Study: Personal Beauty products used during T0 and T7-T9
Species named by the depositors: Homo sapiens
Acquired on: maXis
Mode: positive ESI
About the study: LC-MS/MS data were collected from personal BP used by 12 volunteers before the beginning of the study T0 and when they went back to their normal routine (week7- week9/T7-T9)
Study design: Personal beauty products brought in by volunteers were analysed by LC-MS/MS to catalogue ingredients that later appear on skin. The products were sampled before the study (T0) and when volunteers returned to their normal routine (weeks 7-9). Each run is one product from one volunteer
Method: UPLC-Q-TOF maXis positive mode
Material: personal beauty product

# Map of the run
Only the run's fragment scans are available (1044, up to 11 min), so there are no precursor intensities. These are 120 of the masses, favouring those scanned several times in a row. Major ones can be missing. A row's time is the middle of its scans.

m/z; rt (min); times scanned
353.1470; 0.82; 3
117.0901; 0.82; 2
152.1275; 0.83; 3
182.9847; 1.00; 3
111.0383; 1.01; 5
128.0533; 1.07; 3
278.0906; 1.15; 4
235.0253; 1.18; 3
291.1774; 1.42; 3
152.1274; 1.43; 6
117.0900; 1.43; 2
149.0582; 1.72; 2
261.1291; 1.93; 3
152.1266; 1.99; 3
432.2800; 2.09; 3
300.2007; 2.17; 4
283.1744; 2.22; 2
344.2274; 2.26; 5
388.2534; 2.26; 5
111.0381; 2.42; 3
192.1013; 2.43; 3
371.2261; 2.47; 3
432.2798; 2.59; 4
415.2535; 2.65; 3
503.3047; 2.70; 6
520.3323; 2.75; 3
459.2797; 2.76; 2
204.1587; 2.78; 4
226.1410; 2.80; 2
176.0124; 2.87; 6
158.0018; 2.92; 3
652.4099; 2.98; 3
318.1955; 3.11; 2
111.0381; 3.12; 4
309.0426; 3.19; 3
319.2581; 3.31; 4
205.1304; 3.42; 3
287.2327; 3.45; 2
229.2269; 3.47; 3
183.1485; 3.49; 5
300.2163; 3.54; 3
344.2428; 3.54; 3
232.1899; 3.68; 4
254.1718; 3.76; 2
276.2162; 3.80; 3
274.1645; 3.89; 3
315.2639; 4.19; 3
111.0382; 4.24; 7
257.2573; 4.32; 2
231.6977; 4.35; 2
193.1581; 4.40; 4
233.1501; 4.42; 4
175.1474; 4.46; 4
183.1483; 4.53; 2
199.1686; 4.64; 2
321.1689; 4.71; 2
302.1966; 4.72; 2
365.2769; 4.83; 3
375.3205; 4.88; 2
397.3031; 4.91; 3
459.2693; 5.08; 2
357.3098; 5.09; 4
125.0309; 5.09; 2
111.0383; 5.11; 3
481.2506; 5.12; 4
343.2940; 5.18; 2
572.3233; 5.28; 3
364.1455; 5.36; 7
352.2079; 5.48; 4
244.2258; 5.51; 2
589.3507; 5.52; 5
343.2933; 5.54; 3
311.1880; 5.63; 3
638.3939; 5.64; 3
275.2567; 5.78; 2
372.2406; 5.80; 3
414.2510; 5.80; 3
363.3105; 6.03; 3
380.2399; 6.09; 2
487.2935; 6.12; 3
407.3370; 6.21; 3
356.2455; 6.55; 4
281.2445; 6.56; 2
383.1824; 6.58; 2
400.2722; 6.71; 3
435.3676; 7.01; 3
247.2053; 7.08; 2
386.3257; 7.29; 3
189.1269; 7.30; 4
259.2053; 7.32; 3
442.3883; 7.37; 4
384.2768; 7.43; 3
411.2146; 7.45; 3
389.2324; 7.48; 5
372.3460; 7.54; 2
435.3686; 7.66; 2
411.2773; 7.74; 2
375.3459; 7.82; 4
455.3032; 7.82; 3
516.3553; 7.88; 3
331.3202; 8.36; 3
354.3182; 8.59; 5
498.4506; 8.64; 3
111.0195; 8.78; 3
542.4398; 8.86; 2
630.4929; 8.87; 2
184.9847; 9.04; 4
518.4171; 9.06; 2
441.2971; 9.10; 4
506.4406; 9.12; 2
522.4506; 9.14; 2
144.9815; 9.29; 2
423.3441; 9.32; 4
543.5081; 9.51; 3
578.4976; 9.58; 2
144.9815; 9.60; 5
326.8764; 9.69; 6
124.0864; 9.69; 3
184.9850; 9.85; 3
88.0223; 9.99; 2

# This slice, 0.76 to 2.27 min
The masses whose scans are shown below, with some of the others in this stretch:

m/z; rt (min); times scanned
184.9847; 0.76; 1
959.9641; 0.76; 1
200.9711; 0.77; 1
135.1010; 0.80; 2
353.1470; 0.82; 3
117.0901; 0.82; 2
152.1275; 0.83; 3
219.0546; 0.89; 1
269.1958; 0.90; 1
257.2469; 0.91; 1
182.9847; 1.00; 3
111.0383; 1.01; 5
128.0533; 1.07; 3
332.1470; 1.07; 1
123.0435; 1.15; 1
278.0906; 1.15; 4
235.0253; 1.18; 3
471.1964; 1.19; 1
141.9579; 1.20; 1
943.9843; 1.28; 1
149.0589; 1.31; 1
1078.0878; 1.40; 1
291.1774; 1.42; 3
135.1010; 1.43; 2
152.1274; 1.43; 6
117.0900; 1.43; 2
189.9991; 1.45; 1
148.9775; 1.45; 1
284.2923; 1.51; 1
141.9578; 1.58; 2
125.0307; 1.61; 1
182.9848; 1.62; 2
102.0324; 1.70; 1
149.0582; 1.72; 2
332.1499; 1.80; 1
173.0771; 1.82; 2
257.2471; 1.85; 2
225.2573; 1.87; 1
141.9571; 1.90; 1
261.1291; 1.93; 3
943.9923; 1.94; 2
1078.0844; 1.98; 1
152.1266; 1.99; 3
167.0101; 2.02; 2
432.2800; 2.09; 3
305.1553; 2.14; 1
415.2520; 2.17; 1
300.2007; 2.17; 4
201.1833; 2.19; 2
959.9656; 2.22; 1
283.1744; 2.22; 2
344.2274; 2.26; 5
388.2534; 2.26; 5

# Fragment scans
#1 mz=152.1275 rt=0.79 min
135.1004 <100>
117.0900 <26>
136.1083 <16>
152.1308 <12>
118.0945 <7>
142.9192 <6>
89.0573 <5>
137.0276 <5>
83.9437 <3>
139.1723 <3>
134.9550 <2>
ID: Mass differences fit NH3 to 135.1004, H2O + NH3 to 117.0900. Ion C6H18NO3+, likely [M+NH4]+ of C6H14O3; structure open. Class: Organooxygen compounds.
Structure candidates for C6H14O3 [M+NH4]+, most likely first: 1,1'-oxydi-2-propanol, CC(O)COCC(C)O (0.17); poly(propylene glycol) macromolecule, CC(O)COC(C)CO (0.12); 3-(3-hydroxypropoxy)propan-1-ol, OCCCOCCCO (0.07); other (0.64)

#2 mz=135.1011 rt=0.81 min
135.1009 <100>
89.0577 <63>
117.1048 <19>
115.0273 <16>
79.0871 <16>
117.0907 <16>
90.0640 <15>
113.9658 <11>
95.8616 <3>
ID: Comes out with scan 1, and the two masses fit one molecule, C6H14O3, as [M+NH4]+ there and [M+H]+ here. That would make the ion C6H15O3+.

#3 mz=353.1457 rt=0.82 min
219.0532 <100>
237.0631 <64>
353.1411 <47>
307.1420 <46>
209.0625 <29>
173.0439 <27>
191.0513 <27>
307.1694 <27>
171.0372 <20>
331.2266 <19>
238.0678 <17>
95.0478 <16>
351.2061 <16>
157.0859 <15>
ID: Ranked ion formulas (unconfirmed): C15H21N4O6+, score 0.16.

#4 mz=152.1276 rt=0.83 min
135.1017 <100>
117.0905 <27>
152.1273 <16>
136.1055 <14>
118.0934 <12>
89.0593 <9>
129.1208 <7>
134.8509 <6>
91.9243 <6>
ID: Mass differences fit NH3 to 135.1017, H2O + NH3 to 117.0905. Ion C6H18NO3+, likely [M+NH4]+ of C6H14O3; structure open. Class: Organooxygen compounds.
Structure candidates for C6H14O3 [M+NH4]+, most likely first: 1,1'-oxydi-2-propanol, CC(O)COCC(C)O (0.17); poly(propylene glycol) macromolecule, CC(O)COC(C)CO (0.12); 3-(3-hydroxypropoxy)propan-1-ol, OCCCOCCCO (0.07); other (0.64)

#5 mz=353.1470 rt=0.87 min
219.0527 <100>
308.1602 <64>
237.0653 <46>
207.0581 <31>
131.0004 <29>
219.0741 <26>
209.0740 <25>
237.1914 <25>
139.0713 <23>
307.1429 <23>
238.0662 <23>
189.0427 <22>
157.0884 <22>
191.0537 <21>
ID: Mass differences fit CH2O2 to 307.1429. Ion formula probably C20H21N2O4+. This scan alone may not settle the call.

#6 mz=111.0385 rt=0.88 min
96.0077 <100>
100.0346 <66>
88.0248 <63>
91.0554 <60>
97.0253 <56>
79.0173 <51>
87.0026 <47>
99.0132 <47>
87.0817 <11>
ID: Unassigned.

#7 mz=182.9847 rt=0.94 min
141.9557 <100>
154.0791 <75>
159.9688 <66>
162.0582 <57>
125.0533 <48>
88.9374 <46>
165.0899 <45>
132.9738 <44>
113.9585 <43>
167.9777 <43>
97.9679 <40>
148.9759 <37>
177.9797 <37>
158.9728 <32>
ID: Reads as inorganic or metal-containing ion. This scan alone may not settle the call.

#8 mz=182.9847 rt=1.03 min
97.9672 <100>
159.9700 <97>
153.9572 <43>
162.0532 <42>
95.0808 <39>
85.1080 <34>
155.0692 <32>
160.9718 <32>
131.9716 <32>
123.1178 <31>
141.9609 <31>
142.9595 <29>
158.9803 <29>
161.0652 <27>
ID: Reads as inorganic or metal-containing ion. This scan alone may not settle the call.

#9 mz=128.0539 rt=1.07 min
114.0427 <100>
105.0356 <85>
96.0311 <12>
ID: Ion formula probably C6H10NS+. This scan alone may not settle the call. Some main peaks are unassigned, so the spectrum may be mixed.

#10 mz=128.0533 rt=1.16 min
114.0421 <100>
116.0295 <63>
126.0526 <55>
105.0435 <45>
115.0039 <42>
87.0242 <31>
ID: Ion formula probably C6H10NS+. This scan alone may not settle the call. Some main peaks are unassigned, so the spectrum may be mixed.

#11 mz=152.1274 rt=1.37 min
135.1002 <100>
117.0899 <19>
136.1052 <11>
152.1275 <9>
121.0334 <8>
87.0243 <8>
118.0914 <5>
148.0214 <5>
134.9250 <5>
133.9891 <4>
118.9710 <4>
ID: Mass differences fit NH3 to 135.1002, H2O + NH3 to 117.0899. Ion C6H18NO3+, likely [M+NH4]+ of C6H14O3; structure open. Class: Organooxygen compounds.
Structure candidates for C6H14O3 [M+NH4]+, most likely first: 1,1'-oxydi-2-propanol, CC(O)COCC(C)O (0.17); poly(propylene glycol) macromolecule, CC(O)COC(C)CO (0.12); 3-(3-hydroxypropoxy)propan-1-ol, OCCCOCCCO (0.07); other (0.64)

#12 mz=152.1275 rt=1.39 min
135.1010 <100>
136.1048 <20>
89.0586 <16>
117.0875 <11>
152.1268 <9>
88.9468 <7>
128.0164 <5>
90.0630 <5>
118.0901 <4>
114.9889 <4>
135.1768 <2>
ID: Mass differences fit NH3 to 135.1010. Ion C6H18NO3+, likely [M+NH4]+ of C6H14O3; structure open.
Structure candidates for C6H14O3 [M+NH4]+, most likely first: 1,1'-oxydi-2-propanol, CC(O)COCC(C)O (0.17); poly(propylene glycol) macromolecule, CC(O)COC(C)CO (0.12); 3-(3-hydroxypropoxy)propan-1-ol, OCCCOCCCO (0.07); other (0.64)

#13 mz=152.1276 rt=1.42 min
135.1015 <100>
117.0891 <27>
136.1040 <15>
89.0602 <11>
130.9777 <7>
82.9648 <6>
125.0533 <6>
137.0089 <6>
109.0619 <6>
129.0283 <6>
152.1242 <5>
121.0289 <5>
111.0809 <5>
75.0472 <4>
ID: Mass differences fit NH3 to 135.1015, H2O + NH3 to 117.0891. Ion C6H18NO3+, likely [M+NH4]+ of C6H14O3; structure open. This scan alone may not settle the call.
Structure candidates for C6H14O3 [M+NH4]+, most likely first: 1,1'-oxydi-2-propanol, CC(O)COCC(C)O (0.12); 2-(2-Ethoxyethoxy)ethanol, CCOCCOCCO (0.09); other (0.79)

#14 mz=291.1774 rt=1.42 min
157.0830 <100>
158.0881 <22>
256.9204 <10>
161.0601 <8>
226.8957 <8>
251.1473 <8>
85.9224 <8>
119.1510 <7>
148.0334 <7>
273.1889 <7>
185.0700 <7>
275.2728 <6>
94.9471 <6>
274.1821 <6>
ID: Comes out with scan 11, and together they fit one molecule, C6H14O3, as [M+NH4]+ there and [2M+Na]+ here. The ion is then C12H28NaO6+.

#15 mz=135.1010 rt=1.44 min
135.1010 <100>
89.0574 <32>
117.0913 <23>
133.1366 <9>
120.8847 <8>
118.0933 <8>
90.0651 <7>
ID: Appears at about the same time as scan 11, and together they fit one molecule, C6H14O3, as [M+NH4]+ there and [M+H]+ here. So this ion is probably C6H15O3+.

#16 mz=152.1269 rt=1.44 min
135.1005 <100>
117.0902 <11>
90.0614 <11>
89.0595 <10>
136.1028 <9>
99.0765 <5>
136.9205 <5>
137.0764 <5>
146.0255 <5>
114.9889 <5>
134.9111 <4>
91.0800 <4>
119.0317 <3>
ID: Mass differences fit NH3 to 135.1005, H2O + NH3 to 117.0902. Ion C6H18NO3+, likely [M+NH4]+ of C6H14O3; structure open.
Structure candidates for C6H14O3 [M+NH4]+, most likely first: 1,1'-oxydi-2-propanol, CC(O)COCC(C)O (0.17); poly(propylene glycol) macromolecule, CC(O)COC(C)CO (0.12); 3-(3-hydroxypropoxy)propan-1-ol, OCCCOCCCO (0.07); other (0.64)

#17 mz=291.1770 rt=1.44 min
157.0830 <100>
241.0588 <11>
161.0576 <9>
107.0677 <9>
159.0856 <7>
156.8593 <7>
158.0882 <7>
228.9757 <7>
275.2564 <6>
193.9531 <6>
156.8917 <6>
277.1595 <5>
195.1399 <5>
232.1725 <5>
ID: Appears at about the same time as scan 11, and together they fit one molecule, C6H14O3, as [M+NH4]+ there and [2M+Na]+ here. The ion is then C12H28NaO6+.

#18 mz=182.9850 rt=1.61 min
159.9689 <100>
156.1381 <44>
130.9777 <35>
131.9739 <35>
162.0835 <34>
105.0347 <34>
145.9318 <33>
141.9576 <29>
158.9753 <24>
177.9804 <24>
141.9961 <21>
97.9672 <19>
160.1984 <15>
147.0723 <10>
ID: Reads as inorganic or metal-containing ion. This scan alone may not settle the call.

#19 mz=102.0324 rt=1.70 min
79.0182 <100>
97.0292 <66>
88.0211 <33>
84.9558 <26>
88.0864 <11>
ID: No annotation.

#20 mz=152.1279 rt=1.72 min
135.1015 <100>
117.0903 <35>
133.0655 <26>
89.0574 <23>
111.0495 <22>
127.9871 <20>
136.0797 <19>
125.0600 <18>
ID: Mass differences fit NH3 to 135.1015, H2O + NH3 to 117.0903. Ion formula probably C6H18NO3+.

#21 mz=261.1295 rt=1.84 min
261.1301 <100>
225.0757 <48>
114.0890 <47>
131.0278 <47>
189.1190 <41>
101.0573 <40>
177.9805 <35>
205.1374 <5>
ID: Ion formula probably C10H22NaO6+. Another ion of the same compound would help confirm this.

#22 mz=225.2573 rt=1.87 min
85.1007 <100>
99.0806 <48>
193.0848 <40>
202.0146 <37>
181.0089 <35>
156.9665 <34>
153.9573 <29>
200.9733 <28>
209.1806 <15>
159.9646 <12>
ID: Ion formula probably C16H33+. Some main peaks are unassigned, so the spectrum may be mixed.

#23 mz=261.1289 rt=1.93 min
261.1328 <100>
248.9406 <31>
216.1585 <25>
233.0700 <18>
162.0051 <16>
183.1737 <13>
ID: Ion formula probably C10H22NaO6+. Another ion of the same compound would help confirm this.

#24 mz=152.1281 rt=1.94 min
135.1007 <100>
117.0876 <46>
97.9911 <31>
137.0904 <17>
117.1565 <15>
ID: Mass differences fit NH3 to 135.1007. Ion formula probably C6H18NO3+.

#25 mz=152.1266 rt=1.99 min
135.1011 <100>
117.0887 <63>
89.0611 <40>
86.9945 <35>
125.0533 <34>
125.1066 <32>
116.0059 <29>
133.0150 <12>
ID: Mass differences fit H2O + NH3 to 117.0887. Small ions: 135.1011 C6H15O3+.

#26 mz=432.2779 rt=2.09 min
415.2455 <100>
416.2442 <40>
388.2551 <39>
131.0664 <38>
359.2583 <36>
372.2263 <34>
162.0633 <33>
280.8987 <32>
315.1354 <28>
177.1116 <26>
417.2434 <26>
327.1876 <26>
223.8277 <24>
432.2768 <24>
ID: Ion formula probably C18H42NO10+. This scan alone may not settle the call.

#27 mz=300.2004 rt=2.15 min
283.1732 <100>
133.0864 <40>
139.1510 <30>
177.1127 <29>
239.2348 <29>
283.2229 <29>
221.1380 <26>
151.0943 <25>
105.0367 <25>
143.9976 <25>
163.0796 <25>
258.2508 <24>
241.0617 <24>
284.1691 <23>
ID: Mass differences fit NH3 to 283.1732. Ion formula probably C12H30NO7+. This scan alone may not settle the call. Some main peaks are unassigned, so the spectrum may be mixed.

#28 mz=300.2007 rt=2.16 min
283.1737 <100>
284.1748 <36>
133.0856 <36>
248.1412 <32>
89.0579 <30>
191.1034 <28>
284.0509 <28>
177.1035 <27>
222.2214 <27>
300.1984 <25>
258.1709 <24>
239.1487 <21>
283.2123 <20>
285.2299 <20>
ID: Mass differences fit NH3 to 283.1737. Ion formula probably C12H30NO7+. This scan alone may not settle the call. Some main peaks are unassigned, so the spectrum may be mixed.

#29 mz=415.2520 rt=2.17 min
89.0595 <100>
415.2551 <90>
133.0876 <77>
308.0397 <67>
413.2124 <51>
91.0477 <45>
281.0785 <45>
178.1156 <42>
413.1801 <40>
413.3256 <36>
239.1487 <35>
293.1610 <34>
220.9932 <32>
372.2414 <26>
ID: The ion is C18H39O10+. This scan alone may not settle the call. Some main peaks are unassigned, so the spectrum may be mixed.

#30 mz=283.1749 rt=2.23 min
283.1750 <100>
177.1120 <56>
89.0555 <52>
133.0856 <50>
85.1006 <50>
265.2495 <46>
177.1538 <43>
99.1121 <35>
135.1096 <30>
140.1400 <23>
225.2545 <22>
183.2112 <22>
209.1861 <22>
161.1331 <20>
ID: [M+H]+ of C12H26O7; a weak lead is Hexaethylene glycol, OCCOCCOCCOCCOCCOCCO or something close to it. Some main peaks are unassigned, so the spectrum may be mixed.

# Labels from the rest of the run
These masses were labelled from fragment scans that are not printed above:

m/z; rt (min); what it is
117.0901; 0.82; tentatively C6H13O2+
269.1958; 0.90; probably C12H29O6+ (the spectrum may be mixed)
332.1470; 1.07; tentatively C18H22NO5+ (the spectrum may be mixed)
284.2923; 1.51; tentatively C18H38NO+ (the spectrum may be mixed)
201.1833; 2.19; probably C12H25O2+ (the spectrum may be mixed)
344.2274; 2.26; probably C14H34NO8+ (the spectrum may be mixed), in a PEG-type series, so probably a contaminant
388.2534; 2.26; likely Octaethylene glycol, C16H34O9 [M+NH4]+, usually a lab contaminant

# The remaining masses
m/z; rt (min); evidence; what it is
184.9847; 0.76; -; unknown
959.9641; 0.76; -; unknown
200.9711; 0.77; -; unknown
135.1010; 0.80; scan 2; probably C6H14O3 [M+H]+ (the spectrum may be mixed)
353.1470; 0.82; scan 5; tentatively C20H21N2O4+
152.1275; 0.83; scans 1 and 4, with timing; probably [M+NH4]+ of the molecule that gives 135.1010 (C6H14O3)
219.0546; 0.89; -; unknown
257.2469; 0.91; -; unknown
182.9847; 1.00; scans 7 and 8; probably an inorganic or metal-containing ion
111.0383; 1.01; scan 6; unknown
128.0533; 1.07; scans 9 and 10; tentatively C6H10NS+ (the spectrum may be mixed)
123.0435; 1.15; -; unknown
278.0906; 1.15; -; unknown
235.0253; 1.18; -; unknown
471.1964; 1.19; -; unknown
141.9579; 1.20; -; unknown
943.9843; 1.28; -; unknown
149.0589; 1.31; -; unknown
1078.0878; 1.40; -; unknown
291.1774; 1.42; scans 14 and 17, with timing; probably [2M+Na]+ of the molecule that gives 152.1274 (C6H14O3)
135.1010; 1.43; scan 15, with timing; probably [M+H]+ of the molecule that gives 152.1274 (C6H14O3)
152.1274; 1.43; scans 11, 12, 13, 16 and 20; probably C6H14O3 [M+NH4]+
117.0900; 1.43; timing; probably [M+H-H2O]+ of the molecule that gives 152.1274 (C6H14O3)
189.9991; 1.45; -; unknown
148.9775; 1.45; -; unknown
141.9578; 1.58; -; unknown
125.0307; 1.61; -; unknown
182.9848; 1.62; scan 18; probably an inorganic or metal-containing ion
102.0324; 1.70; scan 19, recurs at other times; unknown (perhaps background, or a peak's tail)
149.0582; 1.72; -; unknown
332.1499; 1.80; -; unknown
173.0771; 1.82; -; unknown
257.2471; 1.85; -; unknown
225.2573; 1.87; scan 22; tentatively C16H33+ (the spectrum may be mixed)
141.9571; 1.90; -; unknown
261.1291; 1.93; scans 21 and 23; tentatively C10H22NaO6+
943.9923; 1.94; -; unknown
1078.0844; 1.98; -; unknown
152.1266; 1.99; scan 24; tentatively C6H18NO3+
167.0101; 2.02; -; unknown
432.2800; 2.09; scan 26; tentatively C18H42NO10+, in a PEG-type series, so probably a contaminant
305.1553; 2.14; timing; probably [M+Na]+ of the molecule that gives 283.1744 (tentatively Hexaethylene glycol or an isomer), usually a lab contaminant
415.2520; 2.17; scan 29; probably C18H39O10+ (the spectrum may be mixed), in a PEG-type series, so probably a contaminant
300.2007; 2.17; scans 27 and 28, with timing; probably [M+NH4]+ of the molecule that gives 283.1744 (tentatively Hexaethylene glycol or an isomer), usually a lab contaminant
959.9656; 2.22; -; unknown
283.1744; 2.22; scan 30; tentatively Hexaethylene glycol or an isomer, C12H26O7 [M+H]+ (the spectrum may be mixed), usually a lab contaminant

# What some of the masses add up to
- At 0.80 min, 2 masses probably come from one molecule, C6H14O3: 135.1010 [M+H]+ and 152.1275 [M+NH4]+.
- At 1.43 min, 4 masses probably come from one molecule, C6H14O3: 152.1274 [M+NH4]+, 135.1010 [M+H]+, 117.0900 [M+H-H2O]+ and 291.1774 [2M+Na]+.
- At 2.22 min, 3 masses probably come from one molecule, tentatively Hexaethylene glycol or an isomer (C12H26O7), usually a lab contaminant: 283.1744 [M+H]+, 305.1553 [M+Na]+ and 300.2007 [M+NH4]+.